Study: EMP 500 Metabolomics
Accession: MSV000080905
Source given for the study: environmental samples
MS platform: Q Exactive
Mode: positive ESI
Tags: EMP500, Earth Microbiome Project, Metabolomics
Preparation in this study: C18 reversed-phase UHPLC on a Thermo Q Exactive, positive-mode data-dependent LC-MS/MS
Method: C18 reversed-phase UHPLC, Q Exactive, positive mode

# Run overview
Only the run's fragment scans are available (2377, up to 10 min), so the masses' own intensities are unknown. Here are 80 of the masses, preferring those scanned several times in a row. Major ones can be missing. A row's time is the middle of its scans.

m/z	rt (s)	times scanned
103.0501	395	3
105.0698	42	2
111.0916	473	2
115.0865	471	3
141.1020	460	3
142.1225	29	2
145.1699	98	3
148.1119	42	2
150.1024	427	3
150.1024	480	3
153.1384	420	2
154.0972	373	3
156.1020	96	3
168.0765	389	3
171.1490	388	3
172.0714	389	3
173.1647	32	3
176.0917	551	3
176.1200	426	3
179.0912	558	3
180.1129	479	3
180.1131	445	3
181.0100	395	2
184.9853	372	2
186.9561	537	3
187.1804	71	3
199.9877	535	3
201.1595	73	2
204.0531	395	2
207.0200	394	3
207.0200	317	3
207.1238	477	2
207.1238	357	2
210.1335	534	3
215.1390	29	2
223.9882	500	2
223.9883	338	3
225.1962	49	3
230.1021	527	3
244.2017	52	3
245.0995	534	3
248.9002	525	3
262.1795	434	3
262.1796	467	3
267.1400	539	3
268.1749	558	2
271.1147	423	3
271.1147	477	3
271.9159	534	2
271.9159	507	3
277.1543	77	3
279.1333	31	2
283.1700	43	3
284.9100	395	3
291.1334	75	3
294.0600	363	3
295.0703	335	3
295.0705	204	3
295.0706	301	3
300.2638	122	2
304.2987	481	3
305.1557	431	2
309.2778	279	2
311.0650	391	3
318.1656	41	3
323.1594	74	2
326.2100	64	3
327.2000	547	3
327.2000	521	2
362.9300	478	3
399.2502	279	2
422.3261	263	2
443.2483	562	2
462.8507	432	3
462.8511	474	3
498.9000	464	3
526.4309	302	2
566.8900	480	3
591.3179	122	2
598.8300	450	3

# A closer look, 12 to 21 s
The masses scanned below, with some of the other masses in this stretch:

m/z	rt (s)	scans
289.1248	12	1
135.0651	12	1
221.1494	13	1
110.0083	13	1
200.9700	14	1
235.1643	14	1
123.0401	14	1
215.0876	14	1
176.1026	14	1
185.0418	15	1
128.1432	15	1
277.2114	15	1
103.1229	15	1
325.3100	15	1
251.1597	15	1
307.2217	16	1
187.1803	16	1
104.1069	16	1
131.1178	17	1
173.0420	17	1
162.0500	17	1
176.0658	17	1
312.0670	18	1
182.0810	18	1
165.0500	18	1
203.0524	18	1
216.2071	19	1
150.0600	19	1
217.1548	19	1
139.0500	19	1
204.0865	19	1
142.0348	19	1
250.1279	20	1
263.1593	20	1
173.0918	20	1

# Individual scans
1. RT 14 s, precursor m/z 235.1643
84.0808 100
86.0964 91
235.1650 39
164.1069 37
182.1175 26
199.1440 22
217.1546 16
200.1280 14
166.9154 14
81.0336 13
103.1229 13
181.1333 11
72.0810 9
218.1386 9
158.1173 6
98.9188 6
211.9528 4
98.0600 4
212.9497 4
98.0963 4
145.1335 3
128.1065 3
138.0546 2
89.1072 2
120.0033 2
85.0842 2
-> Likely formula C10H22N2O4 ([M+H]+, ion C10H23N2O4+).
Peak formulas, by exact mass: m/z 72.0810 C4H10N+ | m/z 81.0336 C5H5O+ | m/z 84.0808 C5H10N+ | m/z 86.0964 C5H12N+ | m/z 98.0600 C5H8NO+ | m/z 103.1229 C5H15N2+ | m/z 158.1173 C8H16NO2+ (loss of C2H7NO2) | m/z 164.1069 C10H14NO+ | m/z 181.1333 C10H17N2O+ (loss of 3 H2O) | m/z 182.1175 C10H16NO2+ (loss of 2 H2O + NH3) | m/z 199.1440 C10H19N2O2+ (loss of 2 H2O) | m/z 200.1280 C10H18NO3+ (loss of H2O + NH3) | m/z 217.1546 C10H21N2O3+ (loss of H2O) | m/z 218.1386 C10H20NO4+ (loss of NH3) | m/z 235.1650 C10H23N2O4+ precursor
Chance of each structure for C10H22N2O4 [M+H]+: 1-(5-aminopentylamino)-3,4,5-trihydroxypentan-2-one, NCCCCCNCC(=O)C(O)C(O)CO, p=39% | NCCCCCNCC1OC(O)C(O)C1O (in silico), p=3% | something else, p=58%

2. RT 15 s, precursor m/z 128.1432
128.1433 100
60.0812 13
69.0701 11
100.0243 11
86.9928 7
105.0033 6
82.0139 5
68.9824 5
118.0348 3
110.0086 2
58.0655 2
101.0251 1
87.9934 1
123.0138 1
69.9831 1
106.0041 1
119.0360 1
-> Tentatively trimethyl(pent-4-enyl)azanium, C=CCCC[N+](C)(C)C (C8H18N, [M]+).

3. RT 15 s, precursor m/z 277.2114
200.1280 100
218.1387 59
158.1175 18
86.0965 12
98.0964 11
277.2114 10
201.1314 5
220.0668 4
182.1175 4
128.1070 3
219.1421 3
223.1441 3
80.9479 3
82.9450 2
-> Mass differences fit C3H9N to 218.1387. Small ions: 158.1175 C8H16NO2+, 98.0964 C6H12N+, 86.0965 C5H12N+. Tentative formulas, best first: C13H29N2O4+, score 0.25.

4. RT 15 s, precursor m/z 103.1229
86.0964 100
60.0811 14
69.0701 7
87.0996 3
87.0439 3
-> Ion formula C5H15N2+; adduct and structure open. May be an in-source fragment.
Peak formulas, by exact mass: m/z 60.0811 C3H10N+ (loss of C2H5N) | m/z 86.0964 C5H12N+ (loss of NH3)

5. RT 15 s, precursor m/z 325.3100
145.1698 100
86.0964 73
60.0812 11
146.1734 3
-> Small ions: 86.0964 C5H12N+, 60.0812 C3H10N+. Often a marker: 86.0964 (leucine or isoleucine immonium); isomers are possible.

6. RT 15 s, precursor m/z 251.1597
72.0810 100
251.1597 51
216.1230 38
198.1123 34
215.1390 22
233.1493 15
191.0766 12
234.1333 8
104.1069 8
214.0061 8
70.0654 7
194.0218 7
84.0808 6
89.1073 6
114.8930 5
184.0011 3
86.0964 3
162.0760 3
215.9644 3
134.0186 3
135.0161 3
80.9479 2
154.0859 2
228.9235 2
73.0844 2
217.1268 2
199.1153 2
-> Likely formula C10H22N2O5 ([M+H]+, ion C10H23N2O5+).
Peak formulas, by exact mass: m/z 70.0654 C4H8N+ | m/z 72.0810 C4H10N+ | m/z 84.0808 C5H10N+ | m/z 89.1073 C4H13N2+ | m/z 104.1069 C5H14NO+ | m/z 198.1123 C10H16NO3+ (loss of 2 H2O + NH3) | m/z 215.1390 C10H19N2O3+ (loss of 2 H2O) | m/z 216.1230 C10H18NO4+ (loss of H2O + NH3) | m/z 233.1493 C10H21N2O4+ (loss of H2O) | m/z 234.1333 C10H20NO5+ (loss of NH3) | m/z 251.1597 C10H23N2O5+ precursor

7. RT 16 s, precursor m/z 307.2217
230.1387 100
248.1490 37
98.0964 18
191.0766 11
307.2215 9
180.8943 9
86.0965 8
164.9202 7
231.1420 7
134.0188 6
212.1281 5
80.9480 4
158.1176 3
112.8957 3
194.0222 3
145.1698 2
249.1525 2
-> Tentative composition C14H31N2O5+.
Peak formulas, by exact mass: m/z 86.0965 C5H12N+ | m/z 98.0964 C6H12N+ | m/z 212.1281 C11H18NO3+ | m/z 230.1387 C11H20NO4+ | m/z 248.1490 C11H22NO5+ (loss of C3H9N) | m/z 307.2215 C14H31N2O5+ precursor
Chance of each structure for C14H31N2O5 [M]+: C[N+](C)(C)CCCCCNC1C(O)OC(CO)C(O)C1O (in silico), p=9% | C[N+](C)(C)CCCCCNC(C=O)C(O)C(O)C(O)CO (in silico), p=7% | something else, p=84%

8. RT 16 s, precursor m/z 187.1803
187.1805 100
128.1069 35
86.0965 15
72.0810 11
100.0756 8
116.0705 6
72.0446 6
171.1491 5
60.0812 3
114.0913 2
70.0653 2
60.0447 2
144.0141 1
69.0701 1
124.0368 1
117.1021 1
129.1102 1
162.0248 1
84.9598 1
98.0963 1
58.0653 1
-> Ion formula C10H23N2O+; adduct and structure open.
Peak formulas, by exact mass: m/z 60.0447 C2H6NO+ | m/z 60.0812 C3H10N+ | m/z 69.0701 C5H9+ | m/z 70.0653 C4H8N+ | m/z 72.0446 C3H6NO+ | m/z 72.0810 C4H10N+ | m/z 86.0965 C5H12N+ | m/z 100.0756 C5H10NO+ (loss of C5H13N) | m/z 114.0913 C6H12NO+ (loss of C4H11N) | m/z 128.1069 C7H14NO+ (loss of C3H9N) | m/z 171.1491 C9H19N2O+ (loss of CH4) | m/z 187.1805 C10H23N2O+ precursor
Chance of each structure for C10H23N2O [M]+: 5-acetamidopentyl(trimethyl)azanium, CC(=O)NCCCCC[N+](C)(C)C, p=24% | something else, p=76%

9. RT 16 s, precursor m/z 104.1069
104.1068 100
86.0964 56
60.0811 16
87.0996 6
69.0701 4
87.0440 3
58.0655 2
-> Ion formula C5H14NO+; adduct and structure open.
Peak formulas, by exact mass: m/z 60.0811 C3H10N+ (loss of C2H4O) | m/z 69.0701 C5H9+ (loss of H2O + NH3) | m/z 86.0964 C5H12N+ (loss of H2O) | m/z 104.1068 C5H14NO+ precursor

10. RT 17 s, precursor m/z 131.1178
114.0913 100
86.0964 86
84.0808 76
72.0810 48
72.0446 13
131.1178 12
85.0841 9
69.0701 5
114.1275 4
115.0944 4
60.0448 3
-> Ion formula C6H15N2O+; adduct and structure open. Likely class: Carboximidic acids and derivatives.
Peak formulas, by exact mass: m/z 69.0701 C5H9+ (loss of CH6N2O) | m/z 72.0446 C3H6NO+ (loss of C3H9N) | m/z 72.0810 C4H10N+ (loss of C2H5NO) | m/z 84.0808 C5H10N+ (loss of CH5NO) | m/z 86.0964 C5H12N+ (loss of CH3NO) | m/z 114.0913 C6H12NO+ (loss of NH3) | m/z 131.1178 C6H15N2O+ precursor
Chance of each structure for C6H14N2O [M+H]+: N-acetylputrescine, CC(=O)NCCCCN, p=18% | N-(5-aminopentyl)formamide, NCCCCCNC=O, p=4% | something else, p=78%

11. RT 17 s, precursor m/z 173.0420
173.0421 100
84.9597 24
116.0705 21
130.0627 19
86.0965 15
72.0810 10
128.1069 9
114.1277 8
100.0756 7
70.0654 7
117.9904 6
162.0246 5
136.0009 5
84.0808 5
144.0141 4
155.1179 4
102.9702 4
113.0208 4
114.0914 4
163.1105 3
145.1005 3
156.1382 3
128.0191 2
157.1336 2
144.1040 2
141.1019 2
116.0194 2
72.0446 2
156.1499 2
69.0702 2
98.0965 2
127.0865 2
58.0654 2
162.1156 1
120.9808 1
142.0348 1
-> Mass differences fit C2H4O2 to 113.0208.

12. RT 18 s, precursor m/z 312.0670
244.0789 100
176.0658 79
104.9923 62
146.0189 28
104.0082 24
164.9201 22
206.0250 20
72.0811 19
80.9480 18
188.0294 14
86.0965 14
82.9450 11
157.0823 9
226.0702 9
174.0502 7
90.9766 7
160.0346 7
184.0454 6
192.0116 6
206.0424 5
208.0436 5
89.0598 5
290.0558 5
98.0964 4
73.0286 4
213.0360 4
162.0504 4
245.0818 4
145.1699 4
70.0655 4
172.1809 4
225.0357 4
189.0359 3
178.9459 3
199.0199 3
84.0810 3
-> Small ions: 89.0598 C4H9O2+, 86.0965 C5H12N+, 72.0811 C4H10N+.

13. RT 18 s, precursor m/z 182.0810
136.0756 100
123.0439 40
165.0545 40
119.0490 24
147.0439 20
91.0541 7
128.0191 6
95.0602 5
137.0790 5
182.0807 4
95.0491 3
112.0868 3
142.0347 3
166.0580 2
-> Neutral formula C9H11NO3 ([M+H]+); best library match Tyrosine, SMILES NC(Cc1ccc(O)cc1)C(=O)O.
Peak formulas, by exact mass: m/z 91.0541 C7H7+ (loss of C2H5NO3) | m/z 95.0491 C6H7O+ (loss of C3H5NO2) | m/z 119.0490 C8H7O+ (loss of CH5NO2) | m/z 123.0439 C7H7O2+ (loss of C2H5NO) | m/z 136.0756 C8H10NO+ (loss of CH2O2) | m/z 147.0439 C9H7O2+ (loss of H2O + NH3) | m/z 165.0545 C9H9O3+ (loss of NH3) | m/z 182.0807 C9H12NO3+ precursor

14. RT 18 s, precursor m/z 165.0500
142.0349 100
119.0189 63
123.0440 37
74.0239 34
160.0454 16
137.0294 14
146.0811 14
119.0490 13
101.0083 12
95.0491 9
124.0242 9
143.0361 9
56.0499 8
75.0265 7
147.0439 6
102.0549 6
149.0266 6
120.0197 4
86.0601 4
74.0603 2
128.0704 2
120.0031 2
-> Probably not a sample metabolite as such: magnesium adduct ion, MgC6H9N2O2+. A better scan would help confirm this.

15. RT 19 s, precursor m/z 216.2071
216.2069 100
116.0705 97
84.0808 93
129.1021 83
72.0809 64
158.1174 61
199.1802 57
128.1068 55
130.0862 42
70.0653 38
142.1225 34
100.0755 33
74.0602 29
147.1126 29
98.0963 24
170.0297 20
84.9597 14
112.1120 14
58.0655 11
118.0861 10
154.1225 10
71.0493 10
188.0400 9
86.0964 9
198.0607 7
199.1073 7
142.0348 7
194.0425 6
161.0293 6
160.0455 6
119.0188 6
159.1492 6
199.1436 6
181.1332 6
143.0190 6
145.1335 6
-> Likely formula C11H25N3O ([M+H]+, ion C11H26N3O+).
Peak formulas, by exact mass: m/z 58.0655 C3H8N+ | m/z 70.0653 C4H8N+ | m/z 71.0493 C4H7O+ | m/z 72.0809 C4H10N+ | m/z 74.0602 C3H8NO+ | m/z 84.0808 C5H10N+ | m/z 86.0964 C5H12N+ | m/z 98.0963 C6H12N+ | m/z 100.0755 C5H10NO+ | m/z 112.1120 C7H14N+ | m/z 128.1068 C7H14NO+ (loss of C4H12N2) | m/z 129.1021 C6H13N2O+ (loss of C5H13N) | m/z 142.1225 C8H16NO+ (loss of C3H10N2) | m/z 145.1335 C7H17N2O+ (loss of C4H9N) | m/z 159.1492 C8H19N2O+ (loss of C3H7N) | m/z 199.1802 C11H23N2O+ (loss of NH3) | m/z 216.2069 C11H26N3O+ precursor

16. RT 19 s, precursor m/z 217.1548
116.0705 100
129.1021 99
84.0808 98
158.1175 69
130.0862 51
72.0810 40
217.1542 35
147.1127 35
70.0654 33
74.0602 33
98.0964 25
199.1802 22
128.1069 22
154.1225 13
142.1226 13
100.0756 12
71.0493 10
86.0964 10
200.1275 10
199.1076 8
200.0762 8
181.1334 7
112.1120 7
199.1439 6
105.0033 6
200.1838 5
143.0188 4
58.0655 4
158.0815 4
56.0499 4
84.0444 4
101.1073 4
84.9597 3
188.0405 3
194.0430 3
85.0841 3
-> [M+H]+ of C10H20N2O3. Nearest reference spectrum Lys-C4:0, CCCC(=O)NC(CCCCN)C(=O)O; the fit is partial, so an isomer is as likely.
Peak formulas, by exact mass: m/z 56.0499 C3H6N+ | m/z 70.0654 C4H8N+ | m/z 71.0493 C4H7O+ | m/z 72.0810 C4H10N+ | m/z 74.0602 C3H8NO+ | m/z 84.0808 C5H10N+ | m/z 86.0964 C5H12N+ | m/z 101.1073 C5H13N2+ | m/z 116.0705 C5H10NO2+ | m/z 129.1021 C6H13N2O+ (loss of C4H8O2) | m/z 130.0862 C6H12NO2+ (loss of C4H9NO) | m/z 147.1127 C6H15N2O2+ (loss of C4H6O) | m/z 154.1225 C9H16NO+ (loss of CH5NO2) | m/z 181.1334 C10H17N2O+ (loss of 2 H2O) | m/z 199.1439 C10H19N2O2+ (loss of H2O) | m/z 200.1275 C10H18NO3+ (loss of NH3) | m/z 217.1542 C10H21N2O3+ precursor

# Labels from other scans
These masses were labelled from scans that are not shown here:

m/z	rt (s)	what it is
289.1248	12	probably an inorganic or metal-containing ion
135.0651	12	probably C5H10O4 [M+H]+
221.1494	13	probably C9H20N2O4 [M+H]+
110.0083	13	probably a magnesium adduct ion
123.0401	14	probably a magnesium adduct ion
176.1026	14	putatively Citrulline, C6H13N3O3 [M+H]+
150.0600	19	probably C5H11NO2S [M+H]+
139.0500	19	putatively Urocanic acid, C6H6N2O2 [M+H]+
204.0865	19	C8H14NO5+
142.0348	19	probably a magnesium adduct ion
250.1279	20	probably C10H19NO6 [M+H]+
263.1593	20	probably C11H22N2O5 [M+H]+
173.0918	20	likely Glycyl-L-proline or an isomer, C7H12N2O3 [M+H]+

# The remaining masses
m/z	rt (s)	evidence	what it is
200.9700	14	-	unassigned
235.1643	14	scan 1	probably C10H22N2O4 [M+H]+
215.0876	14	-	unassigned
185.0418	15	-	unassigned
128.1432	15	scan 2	tentatively trimethyl(pent-4-enyl)azanium, C8H18N [M]+
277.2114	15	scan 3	unassigned
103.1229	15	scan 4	C5H15N2+
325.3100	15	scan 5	unassigned
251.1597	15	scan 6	probably C10H22N2O5 [M+H]+
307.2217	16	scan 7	tentatively C14H31N2O5+
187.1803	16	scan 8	C10H23N2O+
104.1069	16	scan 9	C5H14NO+
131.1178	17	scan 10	C6H15N2O+
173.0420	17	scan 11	unassigned
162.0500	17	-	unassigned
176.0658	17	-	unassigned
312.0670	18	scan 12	unassigned
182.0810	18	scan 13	putatively Tyrosine, C9H11NO3 [M+H]+
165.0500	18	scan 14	probably a magnesium adduct ion
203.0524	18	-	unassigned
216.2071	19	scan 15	probably C11H25N3O [M+H]+
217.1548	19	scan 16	tentatively Lys-C4:0 or an isomer, C10H20N2O3 [M+H]+